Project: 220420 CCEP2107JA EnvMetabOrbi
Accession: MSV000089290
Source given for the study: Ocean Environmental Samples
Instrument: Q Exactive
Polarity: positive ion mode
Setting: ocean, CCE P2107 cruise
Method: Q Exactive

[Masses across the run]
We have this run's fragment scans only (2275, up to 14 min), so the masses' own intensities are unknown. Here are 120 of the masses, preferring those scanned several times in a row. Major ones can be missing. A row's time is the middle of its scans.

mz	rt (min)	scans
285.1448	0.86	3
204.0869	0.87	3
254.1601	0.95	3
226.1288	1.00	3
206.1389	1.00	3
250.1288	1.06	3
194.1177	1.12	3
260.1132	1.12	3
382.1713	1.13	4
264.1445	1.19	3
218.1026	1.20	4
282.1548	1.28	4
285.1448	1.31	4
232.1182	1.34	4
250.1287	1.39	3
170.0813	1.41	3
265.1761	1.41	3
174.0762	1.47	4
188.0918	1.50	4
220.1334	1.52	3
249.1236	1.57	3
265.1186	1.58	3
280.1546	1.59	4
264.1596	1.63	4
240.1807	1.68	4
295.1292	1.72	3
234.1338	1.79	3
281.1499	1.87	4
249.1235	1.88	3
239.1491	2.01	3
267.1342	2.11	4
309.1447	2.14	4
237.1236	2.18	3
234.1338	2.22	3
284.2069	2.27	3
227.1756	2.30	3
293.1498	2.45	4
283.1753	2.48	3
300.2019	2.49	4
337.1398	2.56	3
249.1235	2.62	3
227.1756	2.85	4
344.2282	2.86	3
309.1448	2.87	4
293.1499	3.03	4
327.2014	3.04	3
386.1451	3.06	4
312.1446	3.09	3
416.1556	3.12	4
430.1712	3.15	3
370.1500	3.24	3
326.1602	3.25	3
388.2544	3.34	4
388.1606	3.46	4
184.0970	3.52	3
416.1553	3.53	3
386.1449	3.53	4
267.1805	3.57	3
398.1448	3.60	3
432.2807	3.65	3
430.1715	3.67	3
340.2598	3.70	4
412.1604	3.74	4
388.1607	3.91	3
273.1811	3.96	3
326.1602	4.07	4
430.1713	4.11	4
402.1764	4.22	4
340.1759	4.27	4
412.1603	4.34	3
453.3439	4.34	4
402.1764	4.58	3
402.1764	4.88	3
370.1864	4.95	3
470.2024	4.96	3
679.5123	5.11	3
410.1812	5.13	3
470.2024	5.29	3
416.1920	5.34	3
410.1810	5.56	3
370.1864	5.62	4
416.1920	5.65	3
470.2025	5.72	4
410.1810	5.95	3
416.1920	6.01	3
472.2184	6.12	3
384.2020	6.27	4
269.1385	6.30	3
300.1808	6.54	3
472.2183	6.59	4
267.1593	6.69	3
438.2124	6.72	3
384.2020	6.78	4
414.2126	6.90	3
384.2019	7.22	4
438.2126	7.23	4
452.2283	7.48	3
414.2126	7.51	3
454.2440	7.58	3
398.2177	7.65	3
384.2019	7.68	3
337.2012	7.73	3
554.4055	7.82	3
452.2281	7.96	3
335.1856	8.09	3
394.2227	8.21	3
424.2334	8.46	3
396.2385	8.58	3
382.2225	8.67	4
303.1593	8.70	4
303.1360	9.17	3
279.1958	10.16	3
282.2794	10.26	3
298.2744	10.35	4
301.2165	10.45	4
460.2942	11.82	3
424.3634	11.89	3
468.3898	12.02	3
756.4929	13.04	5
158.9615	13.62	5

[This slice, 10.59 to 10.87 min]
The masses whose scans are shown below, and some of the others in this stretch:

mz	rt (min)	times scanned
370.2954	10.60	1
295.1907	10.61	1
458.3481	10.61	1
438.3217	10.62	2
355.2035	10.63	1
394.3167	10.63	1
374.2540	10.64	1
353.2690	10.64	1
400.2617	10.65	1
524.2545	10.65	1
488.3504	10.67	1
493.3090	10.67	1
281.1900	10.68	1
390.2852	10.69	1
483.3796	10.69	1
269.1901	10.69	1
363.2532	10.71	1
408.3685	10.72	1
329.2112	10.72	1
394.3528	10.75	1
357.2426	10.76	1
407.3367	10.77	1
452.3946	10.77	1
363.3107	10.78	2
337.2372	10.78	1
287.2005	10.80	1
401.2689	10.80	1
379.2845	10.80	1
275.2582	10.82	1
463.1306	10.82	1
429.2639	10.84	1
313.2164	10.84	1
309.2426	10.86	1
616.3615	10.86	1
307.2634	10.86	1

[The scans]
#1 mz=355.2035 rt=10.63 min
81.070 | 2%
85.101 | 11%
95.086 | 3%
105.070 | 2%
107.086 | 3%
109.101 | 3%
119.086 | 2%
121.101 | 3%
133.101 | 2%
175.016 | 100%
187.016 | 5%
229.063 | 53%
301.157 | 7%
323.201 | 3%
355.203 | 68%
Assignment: Ion C19H32O4P+, likely [M+H]+ of C19H31O4P; structure open.
Peak formulas, by exact mass: 85.101 C6H13+ | 175.016 C6H8O4P+ | 187.016 C7H8O4P+ | 229.063 C10H14O4P+ | 301.157 C15H26O4P+ | 355.203 precursor

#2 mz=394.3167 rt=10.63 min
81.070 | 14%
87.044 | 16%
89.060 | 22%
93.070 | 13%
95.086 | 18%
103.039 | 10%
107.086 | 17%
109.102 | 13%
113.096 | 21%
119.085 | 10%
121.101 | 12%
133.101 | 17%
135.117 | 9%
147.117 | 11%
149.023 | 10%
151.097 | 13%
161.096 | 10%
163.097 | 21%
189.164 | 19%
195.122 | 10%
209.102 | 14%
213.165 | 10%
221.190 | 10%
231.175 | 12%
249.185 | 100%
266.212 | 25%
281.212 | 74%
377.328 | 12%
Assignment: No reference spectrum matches. Tentative formulas, best first: C20H44NO6+ 0.42. Small ions: 151.097 C6H15O4+, 149.023 C8H5O3+, 147.117 C11H15+, 135.117 C10H15+, 133.101 C10H13+, 121.101 C9H13+, 119.085 C9H11+, 113.096 C7H13O+, 109.102 C8H13+, 107.086 C8H11+, 103.039 C4H7O3+, 95.086 C7H11+, 93.070 C7H9+, 89.060 C4H9O2+, 87.044 C4H7O2+, 81.070 C6H9+. Commonly read as 89.060 (polyethylene glycol unit), though other structures fit.

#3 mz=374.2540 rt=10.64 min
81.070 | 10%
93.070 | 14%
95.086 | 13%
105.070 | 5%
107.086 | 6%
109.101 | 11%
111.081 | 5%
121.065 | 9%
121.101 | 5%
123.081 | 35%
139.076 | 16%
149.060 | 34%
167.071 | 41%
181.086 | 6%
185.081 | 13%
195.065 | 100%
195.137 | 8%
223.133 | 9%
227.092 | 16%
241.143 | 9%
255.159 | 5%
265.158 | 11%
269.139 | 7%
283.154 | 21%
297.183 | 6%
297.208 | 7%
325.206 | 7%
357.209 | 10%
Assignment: Ion C19H36NO6+, likely [M+NH4]+ of C19H32O6; structure open.
Peak formulas, by exact mass: 81.070 C6H9+ | 93.070 C7H9+ | 95.086 C7H11+ | 105.070 C8H9+ | 107.086 C8H11+ | 109.101 C8H13+ | 111.081 C7H11O+ | 121.065 C8H9O+ | 121.101 C9H13+ | 123.081 C8H11O+ | 139.076 C8H11O2+ | 149.060 C9H9O2+ | 167.071 C9H11O3+ | 181.086 C10H13O3+ | 185.081 C9H13O4+ | 195.065 C10H11O4+ | 195.137 C12H19O2+ | 241.143 C13H21O4+ | 255.159 C14H23O4+

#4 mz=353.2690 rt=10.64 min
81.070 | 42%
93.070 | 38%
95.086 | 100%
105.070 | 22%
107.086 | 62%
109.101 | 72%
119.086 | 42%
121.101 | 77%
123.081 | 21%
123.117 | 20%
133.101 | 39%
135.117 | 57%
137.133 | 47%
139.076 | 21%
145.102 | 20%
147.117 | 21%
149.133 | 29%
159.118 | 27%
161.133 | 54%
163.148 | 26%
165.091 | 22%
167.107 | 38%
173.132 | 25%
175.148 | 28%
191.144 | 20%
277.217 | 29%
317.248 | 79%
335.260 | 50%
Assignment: Level 3: related to FA 18:2;O, with +C3H4O (+56.0262 Da). 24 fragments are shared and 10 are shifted. So [M+H]+ of C21H36O4. The link is tentative.
Peak formulas, by exact mass: 81.070 C6H9+ | 93.070 C7H9+ | 95.086 C7H11+ | 105.070 C8H9+ | 107.086 C8H11+ | 109.101 C8H13+ | 119.086 C9H11+ | 121.101 C9H13+ | 123.081 C8H11O+ | 123.117 C9H15+ | 133.101 C10H13+ | 135.117 C10H15+ | 137.133 C10H17+ | 139.076 C8H11O2+ | 145.102 C11H13+ | 147.117 C11H15+ | 149.133 C11H17+ | 159.118 C12H15+ | 161.133 C12H17+ | 163.148 C12H19+ | 167.107 C10H15O2+ | 173.132 C13H17+ | 191.144 C13H19O+ | 317.248 C21H33O2+

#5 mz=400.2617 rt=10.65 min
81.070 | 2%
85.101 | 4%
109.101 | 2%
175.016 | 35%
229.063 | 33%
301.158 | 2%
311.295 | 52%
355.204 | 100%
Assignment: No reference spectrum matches. Tentative formulas, best first: C21H39NO4P+ 0.72. If C21H39NO4P+: peaks explained: 355.204 C19H32O4P+, 229.063 C10H14O4P+, 175.016 C6H8O4P+, 85.101 C6H13+. Neutral losses: C2H7N to 355.204.

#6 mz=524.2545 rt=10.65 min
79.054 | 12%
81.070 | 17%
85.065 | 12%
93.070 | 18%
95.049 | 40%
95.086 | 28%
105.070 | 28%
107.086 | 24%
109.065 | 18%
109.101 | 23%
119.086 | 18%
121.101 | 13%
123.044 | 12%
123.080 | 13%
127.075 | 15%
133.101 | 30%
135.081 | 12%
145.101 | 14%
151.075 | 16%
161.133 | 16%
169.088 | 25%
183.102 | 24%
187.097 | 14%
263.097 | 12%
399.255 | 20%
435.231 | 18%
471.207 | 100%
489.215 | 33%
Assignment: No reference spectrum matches. Formula: undetermined. Small ions: 161.133 C12H17+, 145.101 C11H13+, 135.081 C9H11O+, 133.101 C10H13+, 127.075 C7H11O2+, 123.080 C8H11O+, 123.044 C7H7O2+, 121.101 C9H13+, 119.086 C9H11+, 109.101 C8H13+, 109.065 C7H9O+, 107.086 C8H11+, 105.070 C8H9+, 95.086 C7H11+, 95.049 C6H7O+, 93.070 C7H9+, 85.065 C5H9O+, 81.070 C6H9+, 79.054 C6H7+.

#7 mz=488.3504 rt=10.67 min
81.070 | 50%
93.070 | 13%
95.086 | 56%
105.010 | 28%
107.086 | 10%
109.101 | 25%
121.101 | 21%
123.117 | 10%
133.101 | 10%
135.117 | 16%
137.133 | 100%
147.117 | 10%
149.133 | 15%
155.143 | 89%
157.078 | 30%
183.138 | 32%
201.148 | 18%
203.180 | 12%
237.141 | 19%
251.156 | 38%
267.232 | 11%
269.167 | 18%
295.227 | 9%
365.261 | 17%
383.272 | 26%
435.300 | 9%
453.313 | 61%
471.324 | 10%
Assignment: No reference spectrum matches. Tentative formulas, best first: C26H51NO5P+ 0.74. If C26H51NO5P+: fragments: 471.324 C26H48O5P+, 453.313 C26H46O4P+, 383.272 C22H40O3P+, 267.232 C17H31O2+, 203.180 C15H23+, 183.138 C11H19O2+, 155.143 C10H19O+, 149.133 C11H17+, 147.117 C11H15+, 137.133 C10H17+, 135.117 C10H15+, 133.101 C10H13+, 123.117 C9H15+, 121.101 C9H13+, 109.101 C8H13+, 107.086 C8H11+, 95.086 C7H11+, 93.070 C7H9+, 81.070 C6H9+. Neutral losses: NH3 to 471.324, H2O + NH3 to 453.313.

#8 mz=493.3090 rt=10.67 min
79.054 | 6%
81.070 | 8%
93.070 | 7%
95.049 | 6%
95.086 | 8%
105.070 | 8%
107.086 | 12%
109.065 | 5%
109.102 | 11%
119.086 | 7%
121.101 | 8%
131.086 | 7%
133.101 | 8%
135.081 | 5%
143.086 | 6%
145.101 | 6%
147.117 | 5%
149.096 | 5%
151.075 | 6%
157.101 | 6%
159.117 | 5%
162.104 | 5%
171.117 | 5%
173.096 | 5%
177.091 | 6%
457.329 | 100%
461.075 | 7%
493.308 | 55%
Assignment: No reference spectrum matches. Formula: undetermined. Small ions: 171.117 C13H15+, 157.101 C12H13+, 149.096 C10H13O+, 145.101 C11H13+, 143.086 C11H11+, 135.081 C9H11O+, 133.101 C10H13+, 131.086 C10H11+, 121.101 C9H13+, 119.086 C9H11+, 109.102 C8H13+, 109.065 C7H9O+, 107.086 C8H11+, 105.070 C8H9+, 95.086 C7H11+, 95.049 C6H7O+, 93.070 C7H9+, 81.070 C6H9+, 79.054 C6H7+.

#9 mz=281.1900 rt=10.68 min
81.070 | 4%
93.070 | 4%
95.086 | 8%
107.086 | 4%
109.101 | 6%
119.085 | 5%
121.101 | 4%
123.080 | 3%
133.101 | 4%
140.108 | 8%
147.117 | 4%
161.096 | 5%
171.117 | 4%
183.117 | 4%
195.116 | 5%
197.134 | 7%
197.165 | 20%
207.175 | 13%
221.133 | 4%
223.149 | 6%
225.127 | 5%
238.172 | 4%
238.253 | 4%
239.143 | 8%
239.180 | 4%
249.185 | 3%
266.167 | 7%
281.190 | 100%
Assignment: Tentative composition C20H25O+.
Peak formulas, by exact mass: 81.070 C6H9+ | 93.070 C7H9+ | 95.086 C7H11+ | 107.086 C8H11+ | 109.101 C8H13+ | 119.085 C9H11+ | 121.101 C9H13+ | 123.080 C8H11O+ | 133.101 C10H13+ | 147.117 C11H15+ | 161.096 C11H13O+ | 171.117 C13H15+ | 183.117 C14H15+ | 195.116 C15H15+ | 221.133 C17H17+ | 223.149 C17H19+ | 225.127 C16H17O+ | 238.172 C18H22+• | 239.143 C17H19O+ | 239.180 C18H23+ | 266.167 C19H22O+• | 281.190 precursor

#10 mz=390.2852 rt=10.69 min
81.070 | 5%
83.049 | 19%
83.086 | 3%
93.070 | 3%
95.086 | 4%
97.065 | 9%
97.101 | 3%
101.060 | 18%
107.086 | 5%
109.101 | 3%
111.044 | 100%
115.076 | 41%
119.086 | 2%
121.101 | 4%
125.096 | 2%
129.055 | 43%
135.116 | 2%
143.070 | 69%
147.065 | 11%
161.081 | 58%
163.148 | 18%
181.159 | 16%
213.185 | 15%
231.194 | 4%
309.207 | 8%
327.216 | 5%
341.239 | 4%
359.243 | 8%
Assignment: Ion C20H40NO6+, likely [M+NH4]+ of C20H36O6; structure open. Class: Fatty Acyls.
Peak formulas, by exact mass: 81.070 C6H9+ | 83.049 C5H7O+ | 95.086 C7H11+ | 97.065 C6H9O+ | 101.060 C5H9O2+ | 107.086 C8H11+ | 111.044 C6H7O2+ | 115.076 C6H11O2+ | 121.101 C9H13+ | 129.055 C6H9O3+ | 143.070 C7H11O3+ | 147.065 C6H11O4+ | 161.081 C7H13O4+ | 163.148 C12H19+ | 181.159 C12H21O+ | 213.185 C13H25O2+ | 309.207 C18H29O4+ | 327.216 C18H31O5+ | 359.243 C19H35O6+

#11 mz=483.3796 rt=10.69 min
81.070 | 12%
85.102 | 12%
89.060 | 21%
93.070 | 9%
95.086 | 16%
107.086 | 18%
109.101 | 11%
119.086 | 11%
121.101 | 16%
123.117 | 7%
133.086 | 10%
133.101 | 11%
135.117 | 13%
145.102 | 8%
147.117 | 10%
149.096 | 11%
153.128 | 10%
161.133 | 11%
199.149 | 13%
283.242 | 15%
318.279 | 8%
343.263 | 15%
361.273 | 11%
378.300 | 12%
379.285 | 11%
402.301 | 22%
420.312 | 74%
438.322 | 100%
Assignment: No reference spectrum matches. Formula: undetermined. Neutral losses: C2H7N to 438.322. Small ions: 161.133 C12H17+, 153.128 C10H17O+, 149.096 C10H13O+, 147.117 C11H15+, 145.102 C11H13+, 135.117 C10H15+, 133.086 C6H13O3+, 123.117 C9H15+, 121.101 C9H13+, 119.086 C9H11+, 109.101 C8H13+, 107.086 C8H11+, 95.086 C7H11+, 93.070 C7H9+, 89.060 C4H9O2+, 85.102 C6H13+, 81.070 C6H9+. Commonly read as 89.060 (polyethylene glycol unit), though other structures fit.

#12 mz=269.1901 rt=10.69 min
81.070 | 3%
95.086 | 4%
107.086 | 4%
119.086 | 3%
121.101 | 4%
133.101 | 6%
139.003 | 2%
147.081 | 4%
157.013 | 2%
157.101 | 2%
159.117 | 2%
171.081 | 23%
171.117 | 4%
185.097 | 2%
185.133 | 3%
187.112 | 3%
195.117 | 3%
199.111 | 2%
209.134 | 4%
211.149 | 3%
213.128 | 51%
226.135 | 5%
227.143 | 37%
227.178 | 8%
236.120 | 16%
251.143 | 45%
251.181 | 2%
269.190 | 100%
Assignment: The ion is C19H25O+.
Peak formulas, by exact mass: 81.070 C6H9+ | 95.086 C7H11+ | 107.086 C8H11+ | 119.086 C9H11+ | 121.101 C9H13+ | 133.101 C10H13+ | 147.081 C10H11O+ | 157.101 C12H13+ | 159.117 C12H15+ | 171.081 C12H11O+ | 171.117 C13H15+ | 185.097 C13H13O+ | 185.133 C14H17+ | 187.112 C13H15O+ | 195.117 C15H15+ | 199.111 C14H15O+ | 209.134 C16H17+ | 211.149 C16H19+ | 213.128 C15H17O+ | 226.135 C16H18O+• | 227.143 C16H19O+ | 269.190 precursor

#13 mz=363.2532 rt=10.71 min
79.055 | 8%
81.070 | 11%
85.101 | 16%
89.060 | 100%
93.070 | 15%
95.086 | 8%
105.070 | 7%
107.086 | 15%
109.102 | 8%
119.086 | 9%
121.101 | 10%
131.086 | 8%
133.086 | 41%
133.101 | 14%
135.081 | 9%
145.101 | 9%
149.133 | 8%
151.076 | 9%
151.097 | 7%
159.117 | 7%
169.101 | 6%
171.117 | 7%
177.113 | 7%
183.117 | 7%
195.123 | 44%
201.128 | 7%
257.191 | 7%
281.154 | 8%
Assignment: Ion C22H35O4+, likely [M+H]+ of C22H34O4; structure open.
Peak formulas, by exact mass: 79.055 C6H7+ | 81.070 C6H9+ | 85.101 C6H13+ | 93.070 C7H9+ | 95.086 C7H11+ | 105.070 C8H9+ | 107.086 C8H11+ | 109.102 C8H13+ | 119.086 C9H11+ | 121.101 C9H13+ | 131.086 C10H11+ | 133.101 C10H13+ | 135.081 C9H11O+ | 145.101 C11H13+ | 149.133 C11H17+ | 151.076 C9H11O2+ | 151.097 C6H15O4+ | 159.117 C12H15+ | 169.101 C13H13+ | 171.117 C13H15+ | 183.117 C14H15+ | 201.128 C14H17O+ | 257.191 C18H25O+

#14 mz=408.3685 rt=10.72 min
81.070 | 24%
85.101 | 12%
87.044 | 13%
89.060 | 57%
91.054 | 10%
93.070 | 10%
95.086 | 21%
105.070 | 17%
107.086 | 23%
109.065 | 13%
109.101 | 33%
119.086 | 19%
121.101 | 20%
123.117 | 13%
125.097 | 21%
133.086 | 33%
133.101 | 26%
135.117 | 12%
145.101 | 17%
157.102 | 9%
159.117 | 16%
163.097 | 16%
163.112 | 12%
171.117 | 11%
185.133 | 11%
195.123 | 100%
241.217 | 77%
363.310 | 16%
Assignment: Tentative composition C22H50NO5+. This spectrum alone may not be enough to confirm it.
Ranked candidates for C22H46O5 [M+NH4]+: 2-[2-[2-(2-tetradecoxyethoxy)ethoxy]ethoxy]ethanol, CCCCCCCCCCCCCCOCCOCCOCCOCCO (18%) | none of these (82%)
Peak formulas, by exact mass: 81.070 C6H9+ | 85.101 C6H13+ | 87.044 C4H7O2+ | 91.054 C7H7+ | 93.070 C7H9+ | 95.086 C7H11+ | 105.070 C8H9+ | 107.086 C8H11+ | 109.065 C7H9O+ | 109.101 C8H13+ | 119.086 C9H11+ | 121.101 C9H13+ | 123.117 C9H15+ | 125.097 C8H13O+ | 133.101 C10H13+ | 135.117 C10H15+ | 145.101 C11H13+ | 159.117 C12H15+ | 163.097 C7H15O4+ | 163.112 C11H15O+ | 195.123 C8H19O5+

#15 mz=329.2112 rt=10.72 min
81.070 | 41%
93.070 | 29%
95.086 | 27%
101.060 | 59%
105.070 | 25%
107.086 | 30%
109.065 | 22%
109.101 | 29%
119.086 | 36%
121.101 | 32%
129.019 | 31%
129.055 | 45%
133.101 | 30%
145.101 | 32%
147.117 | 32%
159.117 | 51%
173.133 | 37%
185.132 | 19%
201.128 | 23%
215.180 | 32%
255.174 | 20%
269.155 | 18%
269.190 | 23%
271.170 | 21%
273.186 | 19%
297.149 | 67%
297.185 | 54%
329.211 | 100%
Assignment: The ion is C21H29O3+.
Peak formulas, by exact mass: 81.070 C6H9+ | 93.070 C7H9+ | 95.086 C7H11+ | 101.060 C5H9O2+ | 105.070 C8H9+ | 107.086 C8H11+ | 109.065 C7H9O+ | 109.101 C8H13+ | 119.086 C9H11+ | 121.101 C9H13+ | 129.055 C6H9O3+ | 133.101 C10H13+ | 145.101 C11H13+ | 147.117 C11H15+ | 159.117 C12H15+ | 173.133 C13H17+ | 185.132 C14H17+ | 201.128 C14H17O+ | 215.180 C16H23+ | 255.174 C18H23O+ | 269.155 C18H21O2+ | 269.190 C19H25O+ | 271.170 C18H23O2+ | 273.186 C18H25O2+ | 297.185 C20H25O2+ | 329.211 precursor

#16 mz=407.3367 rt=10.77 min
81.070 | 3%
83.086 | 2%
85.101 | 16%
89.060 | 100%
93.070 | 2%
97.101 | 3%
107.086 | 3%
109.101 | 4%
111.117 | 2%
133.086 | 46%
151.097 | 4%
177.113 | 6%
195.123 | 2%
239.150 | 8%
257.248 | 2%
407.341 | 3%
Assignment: Level 3: C22H46O6 | [M+H]+ | Laureth-5 or isomer | CCCCCCCCCCCCOCCOCCOCCOCCOCCO Chain isomers are possible. Class: Organic oxygen compounds / Organooxygen compounds.
Peak formulas, by exact mass: 83.086 C6H11+ | 85.101 C6H13+ | 97.101 C7H13+ | 111.117 C8H15+ | 151.097 C6H15O4+ | 195.123 C8H19O5+ | 239.150 C10H23O6+ | 407.341 precursor

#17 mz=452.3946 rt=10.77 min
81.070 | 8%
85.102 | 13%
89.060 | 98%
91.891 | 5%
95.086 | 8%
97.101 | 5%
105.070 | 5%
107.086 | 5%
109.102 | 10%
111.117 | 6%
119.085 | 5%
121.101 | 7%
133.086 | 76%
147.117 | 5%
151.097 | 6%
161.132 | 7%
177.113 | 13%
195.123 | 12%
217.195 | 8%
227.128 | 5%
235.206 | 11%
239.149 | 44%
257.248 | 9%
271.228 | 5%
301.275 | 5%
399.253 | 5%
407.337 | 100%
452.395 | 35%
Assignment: [M+NH4]+ of C24H50O6; a weak lead is CCCCCCCCCCCCCCOCCOCCOCCOCCOCCO or something close to it. Class: Organooxygen compounds.
Ranked candidates for C24H50O6 [M+NH4]+: CCCCCCCCCCCCCCOCCOCCOCCOCCOCCO (27%) | none of these (73%)
Peak formulas, by exact mass: 81.070 C6H9+ | 85.102 C6H13+ | 95.086 C7H11+ | 97.101 C7H13+ | 105.070 C8H9+ | 107.086 C8H11+ | 109.102 C8H13+ | 111.117 C8H15+ | 119.085 C9H11+ | 121.101 C9H13+ | 147.117 C11H15+ | 151.097 C6H15O4+ | 161.132 C12H17+ | 195.123 C8H19O5+ | 217.195 C16H25+ | 235.206 C16H27O+ | 239.149 C10H23O6+ | 407.337 C22H47O6+ | 452.395 precursor

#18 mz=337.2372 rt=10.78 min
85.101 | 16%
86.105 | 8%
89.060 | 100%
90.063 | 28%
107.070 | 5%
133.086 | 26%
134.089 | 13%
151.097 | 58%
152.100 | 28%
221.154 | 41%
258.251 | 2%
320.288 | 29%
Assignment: Ion C20H33O4+, likely [M+H]+ of C20H32O4; structure open.
Peak formulas, by exact mass: 85.101 C6H13+ | 107.070 C4H11O3+ | 151.097 C6H15O4+ | 221.154 C14H21O2+

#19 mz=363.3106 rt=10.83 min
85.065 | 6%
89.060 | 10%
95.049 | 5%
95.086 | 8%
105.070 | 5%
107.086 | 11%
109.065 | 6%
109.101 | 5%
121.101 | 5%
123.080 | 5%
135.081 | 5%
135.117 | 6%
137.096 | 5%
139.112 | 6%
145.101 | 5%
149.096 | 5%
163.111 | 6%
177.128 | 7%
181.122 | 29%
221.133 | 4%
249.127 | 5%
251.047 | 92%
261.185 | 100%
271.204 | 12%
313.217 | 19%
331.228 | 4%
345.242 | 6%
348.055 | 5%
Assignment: Tentative composition C20H43O5+.

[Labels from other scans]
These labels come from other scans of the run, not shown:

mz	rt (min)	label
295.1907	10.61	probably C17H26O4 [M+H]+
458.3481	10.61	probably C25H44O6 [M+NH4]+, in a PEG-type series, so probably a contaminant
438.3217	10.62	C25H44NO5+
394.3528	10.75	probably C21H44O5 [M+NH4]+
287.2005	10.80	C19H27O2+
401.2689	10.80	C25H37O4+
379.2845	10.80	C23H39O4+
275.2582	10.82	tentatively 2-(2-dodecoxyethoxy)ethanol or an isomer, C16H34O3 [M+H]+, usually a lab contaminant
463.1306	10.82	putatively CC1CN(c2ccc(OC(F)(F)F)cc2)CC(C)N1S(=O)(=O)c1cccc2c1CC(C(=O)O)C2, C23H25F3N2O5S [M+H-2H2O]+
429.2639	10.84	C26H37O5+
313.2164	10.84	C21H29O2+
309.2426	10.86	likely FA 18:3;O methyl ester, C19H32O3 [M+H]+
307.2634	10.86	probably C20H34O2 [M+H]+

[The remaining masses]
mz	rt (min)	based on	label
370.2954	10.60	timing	probably [M+NH4]+ of the molecule that gives 353.2690 (C21H36O4)
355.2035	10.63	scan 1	probably C19H31O4P [M+H]+
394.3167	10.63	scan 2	unknown
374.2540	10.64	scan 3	probably C19H32O6 [M+NH4]+
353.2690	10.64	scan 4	probably C21H36O4 [M+H]+
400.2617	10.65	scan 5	unknown
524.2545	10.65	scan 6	unknown
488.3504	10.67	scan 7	unknown
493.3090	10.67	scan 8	unknown
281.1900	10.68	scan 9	tentatively C20H25O+
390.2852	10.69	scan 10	probably C20H36O6 [M+NH4]+
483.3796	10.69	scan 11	unknown
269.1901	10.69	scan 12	C19H25O+
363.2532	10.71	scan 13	probably C22H34O4 [M+H]+
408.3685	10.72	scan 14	tentatively C22H50NO5+
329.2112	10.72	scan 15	C21H29O3+
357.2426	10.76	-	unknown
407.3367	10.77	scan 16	tentatively Laureth-5 or an isomer, C22H46O6 [M+H]+, usually a lab contaminant
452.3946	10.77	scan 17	tentatively CCCCCCCCCCCCCCOCCOCCOCCOCCOCCO or an isomer, C24H50O6 [M+NH4]+, usually a lab contaminant
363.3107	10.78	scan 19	tentatively C20H43O5+
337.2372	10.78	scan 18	probably C20H32O4 [M+H]+
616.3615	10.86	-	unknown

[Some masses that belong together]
- At 10.64 min, 2 masses probably come from one molecule, C21H36O4: 353.2690 [M+H]+ and 370.2954 [M+NH4]+.